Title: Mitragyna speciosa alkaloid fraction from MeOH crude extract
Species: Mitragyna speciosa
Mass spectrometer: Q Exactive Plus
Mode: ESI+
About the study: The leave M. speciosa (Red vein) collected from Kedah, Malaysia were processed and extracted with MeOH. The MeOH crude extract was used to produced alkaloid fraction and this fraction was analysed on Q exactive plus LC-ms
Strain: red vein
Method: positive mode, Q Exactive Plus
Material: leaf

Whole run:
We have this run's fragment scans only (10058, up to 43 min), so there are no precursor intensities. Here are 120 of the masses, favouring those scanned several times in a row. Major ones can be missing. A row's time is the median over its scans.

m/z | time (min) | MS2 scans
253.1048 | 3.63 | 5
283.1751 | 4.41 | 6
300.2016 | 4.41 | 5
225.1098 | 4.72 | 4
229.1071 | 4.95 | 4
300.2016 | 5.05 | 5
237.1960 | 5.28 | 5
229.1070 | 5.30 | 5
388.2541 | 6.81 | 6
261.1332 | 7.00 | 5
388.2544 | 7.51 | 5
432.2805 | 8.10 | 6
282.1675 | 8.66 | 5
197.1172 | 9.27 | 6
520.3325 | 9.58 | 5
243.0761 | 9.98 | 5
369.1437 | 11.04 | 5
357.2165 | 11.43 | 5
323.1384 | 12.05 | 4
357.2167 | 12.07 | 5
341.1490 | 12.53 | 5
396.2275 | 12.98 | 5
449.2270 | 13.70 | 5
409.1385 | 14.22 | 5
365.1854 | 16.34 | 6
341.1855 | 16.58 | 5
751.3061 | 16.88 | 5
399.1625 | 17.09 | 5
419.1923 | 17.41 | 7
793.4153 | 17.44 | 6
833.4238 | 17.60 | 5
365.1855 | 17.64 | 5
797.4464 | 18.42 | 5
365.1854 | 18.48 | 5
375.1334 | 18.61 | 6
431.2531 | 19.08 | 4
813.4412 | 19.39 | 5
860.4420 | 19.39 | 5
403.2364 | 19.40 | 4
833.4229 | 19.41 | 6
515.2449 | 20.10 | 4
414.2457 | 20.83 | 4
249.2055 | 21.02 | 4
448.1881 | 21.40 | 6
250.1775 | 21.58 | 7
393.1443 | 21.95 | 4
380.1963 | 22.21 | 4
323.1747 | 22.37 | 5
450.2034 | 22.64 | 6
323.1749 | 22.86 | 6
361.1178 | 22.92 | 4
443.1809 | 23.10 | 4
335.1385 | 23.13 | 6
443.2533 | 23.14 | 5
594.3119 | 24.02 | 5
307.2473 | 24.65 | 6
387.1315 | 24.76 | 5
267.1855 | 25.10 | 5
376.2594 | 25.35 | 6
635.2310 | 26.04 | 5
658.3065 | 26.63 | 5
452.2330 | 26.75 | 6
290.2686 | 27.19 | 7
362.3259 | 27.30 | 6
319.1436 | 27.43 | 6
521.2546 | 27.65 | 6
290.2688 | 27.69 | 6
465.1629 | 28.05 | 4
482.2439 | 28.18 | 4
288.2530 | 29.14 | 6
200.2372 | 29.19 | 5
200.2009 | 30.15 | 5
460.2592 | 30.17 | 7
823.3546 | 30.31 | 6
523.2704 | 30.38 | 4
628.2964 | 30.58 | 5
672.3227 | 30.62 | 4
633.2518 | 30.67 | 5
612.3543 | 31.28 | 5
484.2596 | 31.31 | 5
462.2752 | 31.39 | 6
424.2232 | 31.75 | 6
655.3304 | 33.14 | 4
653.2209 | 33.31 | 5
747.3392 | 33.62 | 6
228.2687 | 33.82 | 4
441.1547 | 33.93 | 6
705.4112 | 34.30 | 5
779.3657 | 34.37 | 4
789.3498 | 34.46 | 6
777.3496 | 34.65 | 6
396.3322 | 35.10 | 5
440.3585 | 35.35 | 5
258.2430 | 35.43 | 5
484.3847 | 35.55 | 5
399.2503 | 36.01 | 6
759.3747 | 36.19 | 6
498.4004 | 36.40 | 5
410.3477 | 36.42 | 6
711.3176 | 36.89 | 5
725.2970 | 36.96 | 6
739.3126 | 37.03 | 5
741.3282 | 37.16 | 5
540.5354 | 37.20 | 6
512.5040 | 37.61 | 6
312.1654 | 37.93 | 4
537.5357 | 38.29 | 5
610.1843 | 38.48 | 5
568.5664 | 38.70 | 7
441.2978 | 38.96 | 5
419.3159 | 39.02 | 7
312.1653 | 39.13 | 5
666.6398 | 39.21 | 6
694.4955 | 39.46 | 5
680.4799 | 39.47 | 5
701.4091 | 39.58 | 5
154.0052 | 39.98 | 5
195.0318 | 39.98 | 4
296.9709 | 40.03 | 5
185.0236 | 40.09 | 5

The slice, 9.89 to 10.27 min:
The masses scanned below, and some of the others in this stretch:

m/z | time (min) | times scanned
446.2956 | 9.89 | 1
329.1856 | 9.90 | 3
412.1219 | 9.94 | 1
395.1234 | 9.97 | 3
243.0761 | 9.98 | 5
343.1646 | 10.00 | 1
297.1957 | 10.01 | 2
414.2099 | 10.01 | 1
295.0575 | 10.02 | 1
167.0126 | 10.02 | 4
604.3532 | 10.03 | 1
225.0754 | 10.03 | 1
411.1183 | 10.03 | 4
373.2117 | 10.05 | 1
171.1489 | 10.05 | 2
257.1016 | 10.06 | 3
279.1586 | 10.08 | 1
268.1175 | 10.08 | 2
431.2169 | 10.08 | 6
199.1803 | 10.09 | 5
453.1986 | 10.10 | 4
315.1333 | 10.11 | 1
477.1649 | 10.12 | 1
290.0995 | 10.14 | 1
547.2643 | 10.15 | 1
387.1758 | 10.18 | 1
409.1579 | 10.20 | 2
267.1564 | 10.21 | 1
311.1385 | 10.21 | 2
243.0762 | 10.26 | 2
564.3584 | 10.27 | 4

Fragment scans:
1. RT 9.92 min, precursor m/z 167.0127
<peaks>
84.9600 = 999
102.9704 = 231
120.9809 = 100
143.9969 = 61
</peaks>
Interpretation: Reads as inorganic or metal-containing ion.

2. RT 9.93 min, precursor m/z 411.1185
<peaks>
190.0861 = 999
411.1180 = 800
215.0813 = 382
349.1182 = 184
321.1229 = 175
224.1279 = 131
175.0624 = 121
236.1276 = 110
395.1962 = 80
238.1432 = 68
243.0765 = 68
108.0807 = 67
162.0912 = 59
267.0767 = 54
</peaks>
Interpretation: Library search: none. Candidate ion formulas, none certain: C13H23N4O9S+ 0.11. By mass alone: 108.0807 C7H10N+.

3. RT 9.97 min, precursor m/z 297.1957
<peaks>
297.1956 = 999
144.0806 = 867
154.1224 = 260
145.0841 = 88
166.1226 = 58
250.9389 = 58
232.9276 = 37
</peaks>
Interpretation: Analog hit: Yohimbine | COC(=O)C1C(O)CCC2CN3CCc4c([nH]c5ccccc45)C3CC21 | [M+H]+ | delta -58.0055 | -C2H2O2. (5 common, 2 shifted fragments) Likely C19H24N2O, observed as [M+H]+. The link is tentative.

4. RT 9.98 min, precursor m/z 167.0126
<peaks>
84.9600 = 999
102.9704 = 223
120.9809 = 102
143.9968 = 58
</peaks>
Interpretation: Reads as inorganic or metal-containing ion.

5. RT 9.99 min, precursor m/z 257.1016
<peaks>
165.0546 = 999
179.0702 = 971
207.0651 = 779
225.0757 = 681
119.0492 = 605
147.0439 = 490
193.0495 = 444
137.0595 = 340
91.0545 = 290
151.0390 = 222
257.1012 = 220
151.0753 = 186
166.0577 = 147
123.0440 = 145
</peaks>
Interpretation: The ion is C12H17O6+.

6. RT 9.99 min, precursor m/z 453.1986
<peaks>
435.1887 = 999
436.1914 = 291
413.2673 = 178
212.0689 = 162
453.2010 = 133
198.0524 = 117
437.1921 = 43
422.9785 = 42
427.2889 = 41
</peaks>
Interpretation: C23H30N2NaO6+; most likely C23H30N2O6 as [M+Na]+. No structure assigned. Another ion of the same compound would help confirm this.

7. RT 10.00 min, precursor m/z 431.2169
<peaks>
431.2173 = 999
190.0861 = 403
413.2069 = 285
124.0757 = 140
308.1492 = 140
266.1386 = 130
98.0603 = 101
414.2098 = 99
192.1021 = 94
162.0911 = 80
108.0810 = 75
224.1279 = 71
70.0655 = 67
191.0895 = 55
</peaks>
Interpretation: C23H31N2O6+; most likely C23H30N2O6 as [M+H]+. No structure assigned.

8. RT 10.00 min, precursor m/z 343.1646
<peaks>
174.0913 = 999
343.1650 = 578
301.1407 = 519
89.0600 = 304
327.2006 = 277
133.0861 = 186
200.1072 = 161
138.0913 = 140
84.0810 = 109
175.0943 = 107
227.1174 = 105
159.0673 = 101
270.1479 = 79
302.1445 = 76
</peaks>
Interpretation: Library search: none. No confident formula. By mass alone: 89.0600 C4H9O2+, 84.0810 C5H10N+.

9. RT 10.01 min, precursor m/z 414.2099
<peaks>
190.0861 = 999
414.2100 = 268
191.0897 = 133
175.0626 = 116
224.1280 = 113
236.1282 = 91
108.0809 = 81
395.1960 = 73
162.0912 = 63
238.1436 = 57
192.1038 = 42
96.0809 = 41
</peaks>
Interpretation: C23H29N2O5+; most likely C23H28N2O5 as [M+H]+. No structure assigned. What was isolated is the M+1 isotope of that ion.

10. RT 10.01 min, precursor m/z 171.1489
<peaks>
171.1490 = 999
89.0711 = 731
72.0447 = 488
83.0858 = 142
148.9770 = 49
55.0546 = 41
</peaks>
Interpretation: C9H19N2O+; most likely C9H18N2O as [M+H]+. No structure assigned.
Chance of each structure for C9H18N2O [M+H]+: 3-Cyclohexyl-1,1-dimethylurea, CN(C)C(=O)NC1CCCCC1 14%; none of these 86%

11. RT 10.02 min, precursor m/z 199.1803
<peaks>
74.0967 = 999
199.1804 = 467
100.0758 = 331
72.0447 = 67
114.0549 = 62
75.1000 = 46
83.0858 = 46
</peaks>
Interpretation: C11H23N2O+; most likely C11H22N2O as [M+H]+. No structure assigned.
Chance of each structure for C11H22N2O [M+H]+: 3-cyclohexyl-1,1-diethylurea, CCN(CC)C(=O)NC1CCCCC1 20%; none of these 80%

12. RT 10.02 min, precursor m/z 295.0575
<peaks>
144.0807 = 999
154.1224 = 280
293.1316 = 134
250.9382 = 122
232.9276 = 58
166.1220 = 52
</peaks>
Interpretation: The ion is C12H16KO6+. Another ion of the same compound would help confirm this. Much of the strong signal is not assigned to this ion.

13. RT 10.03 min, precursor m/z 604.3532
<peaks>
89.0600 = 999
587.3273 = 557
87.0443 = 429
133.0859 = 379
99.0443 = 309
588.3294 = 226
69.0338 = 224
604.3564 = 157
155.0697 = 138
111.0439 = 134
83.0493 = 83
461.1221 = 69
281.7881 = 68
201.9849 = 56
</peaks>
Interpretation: C26H54NO14+; most likely C26H50O14 as [M+NH4]+. No structure assigned.
Chance of each structure for C26H50O14 [M+NH4]+: OCCOCCOCCOCCOCCOC1COC2C(OCCOCCOCCOCCOCCO)COC12 (in silico) 11%; OCCOCCOCCOCCOCCOCCOC1COC2C(OCCOCCOCCOCCO)COC12 (in silico) 4%; none of these 85%

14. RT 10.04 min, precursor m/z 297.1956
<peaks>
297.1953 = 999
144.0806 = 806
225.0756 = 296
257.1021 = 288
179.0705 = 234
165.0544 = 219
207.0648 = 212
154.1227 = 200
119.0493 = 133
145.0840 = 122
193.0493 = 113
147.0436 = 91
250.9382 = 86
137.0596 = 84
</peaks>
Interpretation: C19H25N2O+; most likely C19H24N2O as [M+H]+. No structure assigned.

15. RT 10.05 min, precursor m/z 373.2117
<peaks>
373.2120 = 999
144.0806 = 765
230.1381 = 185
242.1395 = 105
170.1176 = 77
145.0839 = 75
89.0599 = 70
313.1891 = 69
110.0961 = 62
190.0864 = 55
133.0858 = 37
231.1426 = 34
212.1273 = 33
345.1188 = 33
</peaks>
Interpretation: Tentative composition C21H29N2O4+.

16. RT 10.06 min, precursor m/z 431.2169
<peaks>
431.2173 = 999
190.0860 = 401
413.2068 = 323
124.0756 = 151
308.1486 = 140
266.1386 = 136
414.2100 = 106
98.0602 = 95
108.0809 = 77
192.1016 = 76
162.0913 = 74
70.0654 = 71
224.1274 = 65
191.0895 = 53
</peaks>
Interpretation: C23H31N2O6+; most likely C23H30N2O6 as [M+H]+. No structure assigned.

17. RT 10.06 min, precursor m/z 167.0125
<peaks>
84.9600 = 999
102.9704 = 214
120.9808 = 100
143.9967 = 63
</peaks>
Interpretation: Reads as inorganic or metal-containing ion.

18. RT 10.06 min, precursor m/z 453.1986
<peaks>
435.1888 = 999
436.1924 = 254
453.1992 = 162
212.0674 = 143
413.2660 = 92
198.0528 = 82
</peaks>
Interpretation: Tentative composition C23H30N2NaO6+. Another ion of the same compound would help confirm this.

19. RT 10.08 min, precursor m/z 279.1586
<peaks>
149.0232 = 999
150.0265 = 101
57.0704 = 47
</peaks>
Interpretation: C16H23O4+; most likely C16H22O4 as [M+H]+. No structure assigned.

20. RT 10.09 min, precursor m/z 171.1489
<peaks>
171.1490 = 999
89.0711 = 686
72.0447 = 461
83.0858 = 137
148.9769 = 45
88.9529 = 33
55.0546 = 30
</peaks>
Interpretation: C9H19N2O+; most likely C9H18N2O as [M+H]+. No structure assigned.
Chance of each structure for C9H18N2O [M+H]+: 3-Cyclohexyl-1,1-dimethylurea, CN(C)C(=O)NC1CCCCC1 14%; none of these 86%

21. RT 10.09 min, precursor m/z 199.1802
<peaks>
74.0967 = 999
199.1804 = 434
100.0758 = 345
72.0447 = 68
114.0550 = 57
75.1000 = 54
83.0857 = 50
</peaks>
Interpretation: C11H23N2O+; most likely C11H22N2O as [M+H]+. No structure assigned.
Chance of each structure for C11H22N2O [M+H]+: 3-cyclohexyl-1,1-diethylurea, CCN(CC)C(=O)NC1CCCCC1 20%; none of these 80%

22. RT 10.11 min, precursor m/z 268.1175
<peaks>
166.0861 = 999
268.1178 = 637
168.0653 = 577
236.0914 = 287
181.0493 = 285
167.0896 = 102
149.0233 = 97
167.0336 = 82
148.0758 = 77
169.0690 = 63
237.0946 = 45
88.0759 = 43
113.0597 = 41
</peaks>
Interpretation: C13H18NO5+; most likely C13H17NO5 as [M+H]+. No structure assigned.

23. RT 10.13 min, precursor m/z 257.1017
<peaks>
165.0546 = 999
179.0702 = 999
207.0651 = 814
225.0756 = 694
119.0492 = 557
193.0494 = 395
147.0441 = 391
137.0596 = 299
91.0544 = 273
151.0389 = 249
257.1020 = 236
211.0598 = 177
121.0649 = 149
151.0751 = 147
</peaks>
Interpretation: C12H17O6+; most likely C12H16O6 as [M+H]+. No structure assigned.

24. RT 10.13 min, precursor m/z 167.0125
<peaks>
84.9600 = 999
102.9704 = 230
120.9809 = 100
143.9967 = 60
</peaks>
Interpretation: Reads as inorganic or metal-containing ion.

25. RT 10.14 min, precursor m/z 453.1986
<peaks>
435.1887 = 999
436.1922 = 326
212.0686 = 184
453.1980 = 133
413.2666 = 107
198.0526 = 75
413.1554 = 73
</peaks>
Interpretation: The ion is C23H30N2NaO6+. Another ion of the same compound would help confirm this.

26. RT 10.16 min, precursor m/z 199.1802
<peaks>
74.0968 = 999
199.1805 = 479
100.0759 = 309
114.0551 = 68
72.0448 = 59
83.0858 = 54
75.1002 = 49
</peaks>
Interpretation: C11H23N2O+; most likely C11H22N2O as [M+H]+. No structure assigned.
Chance of each structure for C11H22N2O [M+H]+: 3-cyclohexyl-1,1-diethylurea, CCN(CC)C(=O)NC1CCCCC1 20%; none of these 80%

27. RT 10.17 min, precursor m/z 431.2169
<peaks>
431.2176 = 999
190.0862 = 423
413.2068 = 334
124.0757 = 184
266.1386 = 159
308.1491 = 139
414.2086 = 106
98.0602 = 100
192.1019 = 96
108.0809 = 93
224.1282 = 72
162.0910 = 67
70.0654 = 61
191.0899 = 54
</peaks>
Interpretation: C23H31N2O6+; most likely C23H30N2O6 as [M+H]+. No structure assigned.

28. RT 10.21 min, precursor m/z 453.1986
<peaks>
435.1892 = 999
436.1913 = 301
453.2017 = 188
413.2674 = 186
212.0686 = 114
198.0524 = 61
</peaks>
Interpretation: C23H30N2NaO6+; most likely C23H30N2O6 as [M+Na]+. No structure assigned. Another ion of the same compound would help confirm this.

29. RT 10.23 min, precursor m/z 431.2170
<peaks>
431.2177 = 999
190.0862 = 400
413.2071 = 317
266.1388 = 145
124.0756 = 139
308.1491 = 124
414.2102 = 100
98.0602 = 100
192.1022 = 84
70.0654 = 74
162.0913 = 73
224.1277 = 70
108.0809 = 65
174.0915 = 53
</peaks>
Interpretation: C23H31N2O6+; most likely C23H30N2O6 as [M+H]+. No structure assigned.

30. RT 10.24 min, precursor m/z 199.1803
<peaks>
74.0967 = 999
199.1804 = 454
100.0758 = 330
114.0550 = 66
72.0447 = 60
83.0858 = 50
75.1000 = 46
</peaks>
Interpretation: C11H23N2O+; most likely C11H22N2O as [M+H]+. No structure assigned.
Chance of each structure for C11H22N2O [M+H]+: 3-cyclohexyl-1,1-diethylurea, CCN(CC)C(=O)NC1CCCCC1 20%; none of these 80%

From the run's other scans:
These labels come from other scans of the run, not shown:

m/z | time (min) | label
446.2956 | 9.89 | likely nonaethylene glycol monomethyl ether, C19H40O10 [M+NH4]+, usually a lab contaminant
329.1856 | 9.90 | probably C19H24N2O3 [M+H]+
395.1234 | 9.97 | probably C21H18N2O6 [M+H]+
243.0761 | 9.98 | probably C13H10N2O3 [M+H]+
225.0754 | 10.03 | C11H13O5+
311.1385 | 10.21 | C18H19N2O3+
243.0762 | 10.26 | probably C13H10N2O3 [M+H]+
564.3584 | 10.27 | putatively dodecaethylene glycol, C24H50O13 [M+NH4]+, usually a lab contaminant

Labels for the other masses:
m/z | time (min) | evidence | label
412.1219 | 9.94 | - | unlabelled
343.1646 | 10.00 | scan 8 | unlabelled
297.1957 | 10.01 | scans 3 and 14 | probably C19H24N2O [M+H]+
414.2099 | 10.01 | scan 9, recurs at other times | perhaps an isotope peak of C23H29N2O5+ (perhaps background, or a peak's tail)
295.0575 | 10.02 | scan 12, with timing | probably [M+K]+ of the molecule that gives 257.1016 (C12H16O6)
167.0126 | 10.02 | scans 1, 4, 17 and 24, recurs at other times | probably an inorganic or metal-containing ion (perhaps background, or a peak's tail)
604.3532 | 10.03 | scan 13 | probably C26H50O14 [M+NH4]+
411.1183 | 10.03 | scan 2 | unlabelled
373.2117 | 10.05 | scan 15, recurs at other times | tentatively C21H29N2O4+ (perhaps background, or a peak's tail)
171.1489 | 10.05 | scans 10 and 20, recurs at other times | probably C9H18N2O [M+H]+ (perhaps background, or a peak's tail)
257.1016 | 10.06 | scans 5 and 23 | probably C12H16O6 [M+H]+
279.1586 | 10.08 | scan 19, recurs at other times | probably C16H22O4 [M+H]+ (perhaps background, or a peak's tail)
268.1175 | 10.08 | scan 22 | probably C13H17NO5 [M+H]+
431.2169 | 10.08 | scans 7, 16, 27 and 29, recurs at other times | probably C23H30N2O6 [M+H]+ (perhaps background, or a peak's tail)
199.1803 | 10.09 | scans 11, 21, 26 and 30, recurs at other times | probably C11H22N2O [M+H]+ (perhaps background, or a peak's tail)
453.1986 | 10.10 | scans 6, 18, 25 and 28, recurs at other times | probably C23H30N2O6 [M+Na]+ (perhaps background, or a peak's tail)
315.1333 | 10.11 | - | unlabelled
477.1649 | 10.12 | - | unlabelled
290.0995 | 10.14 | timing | probably [M+Na]+ of the molecule that gives 268.1175 (C13H17NO5)
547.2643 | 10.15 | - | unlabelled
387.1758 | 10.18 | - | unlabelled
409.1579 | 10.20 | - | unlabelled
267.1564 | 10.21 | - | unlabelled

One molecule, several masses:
- At 10.06 min, 2 masses probably come from one molecule, C12H16O6: 257.1016 [M+H]+ and 295.0575 [M+K]+.
- At 10.08 min, 2 masses probably come from one molecule, C13H17NO5: 268.1175 [M+H]+ and 290.0995 [M+Na]+.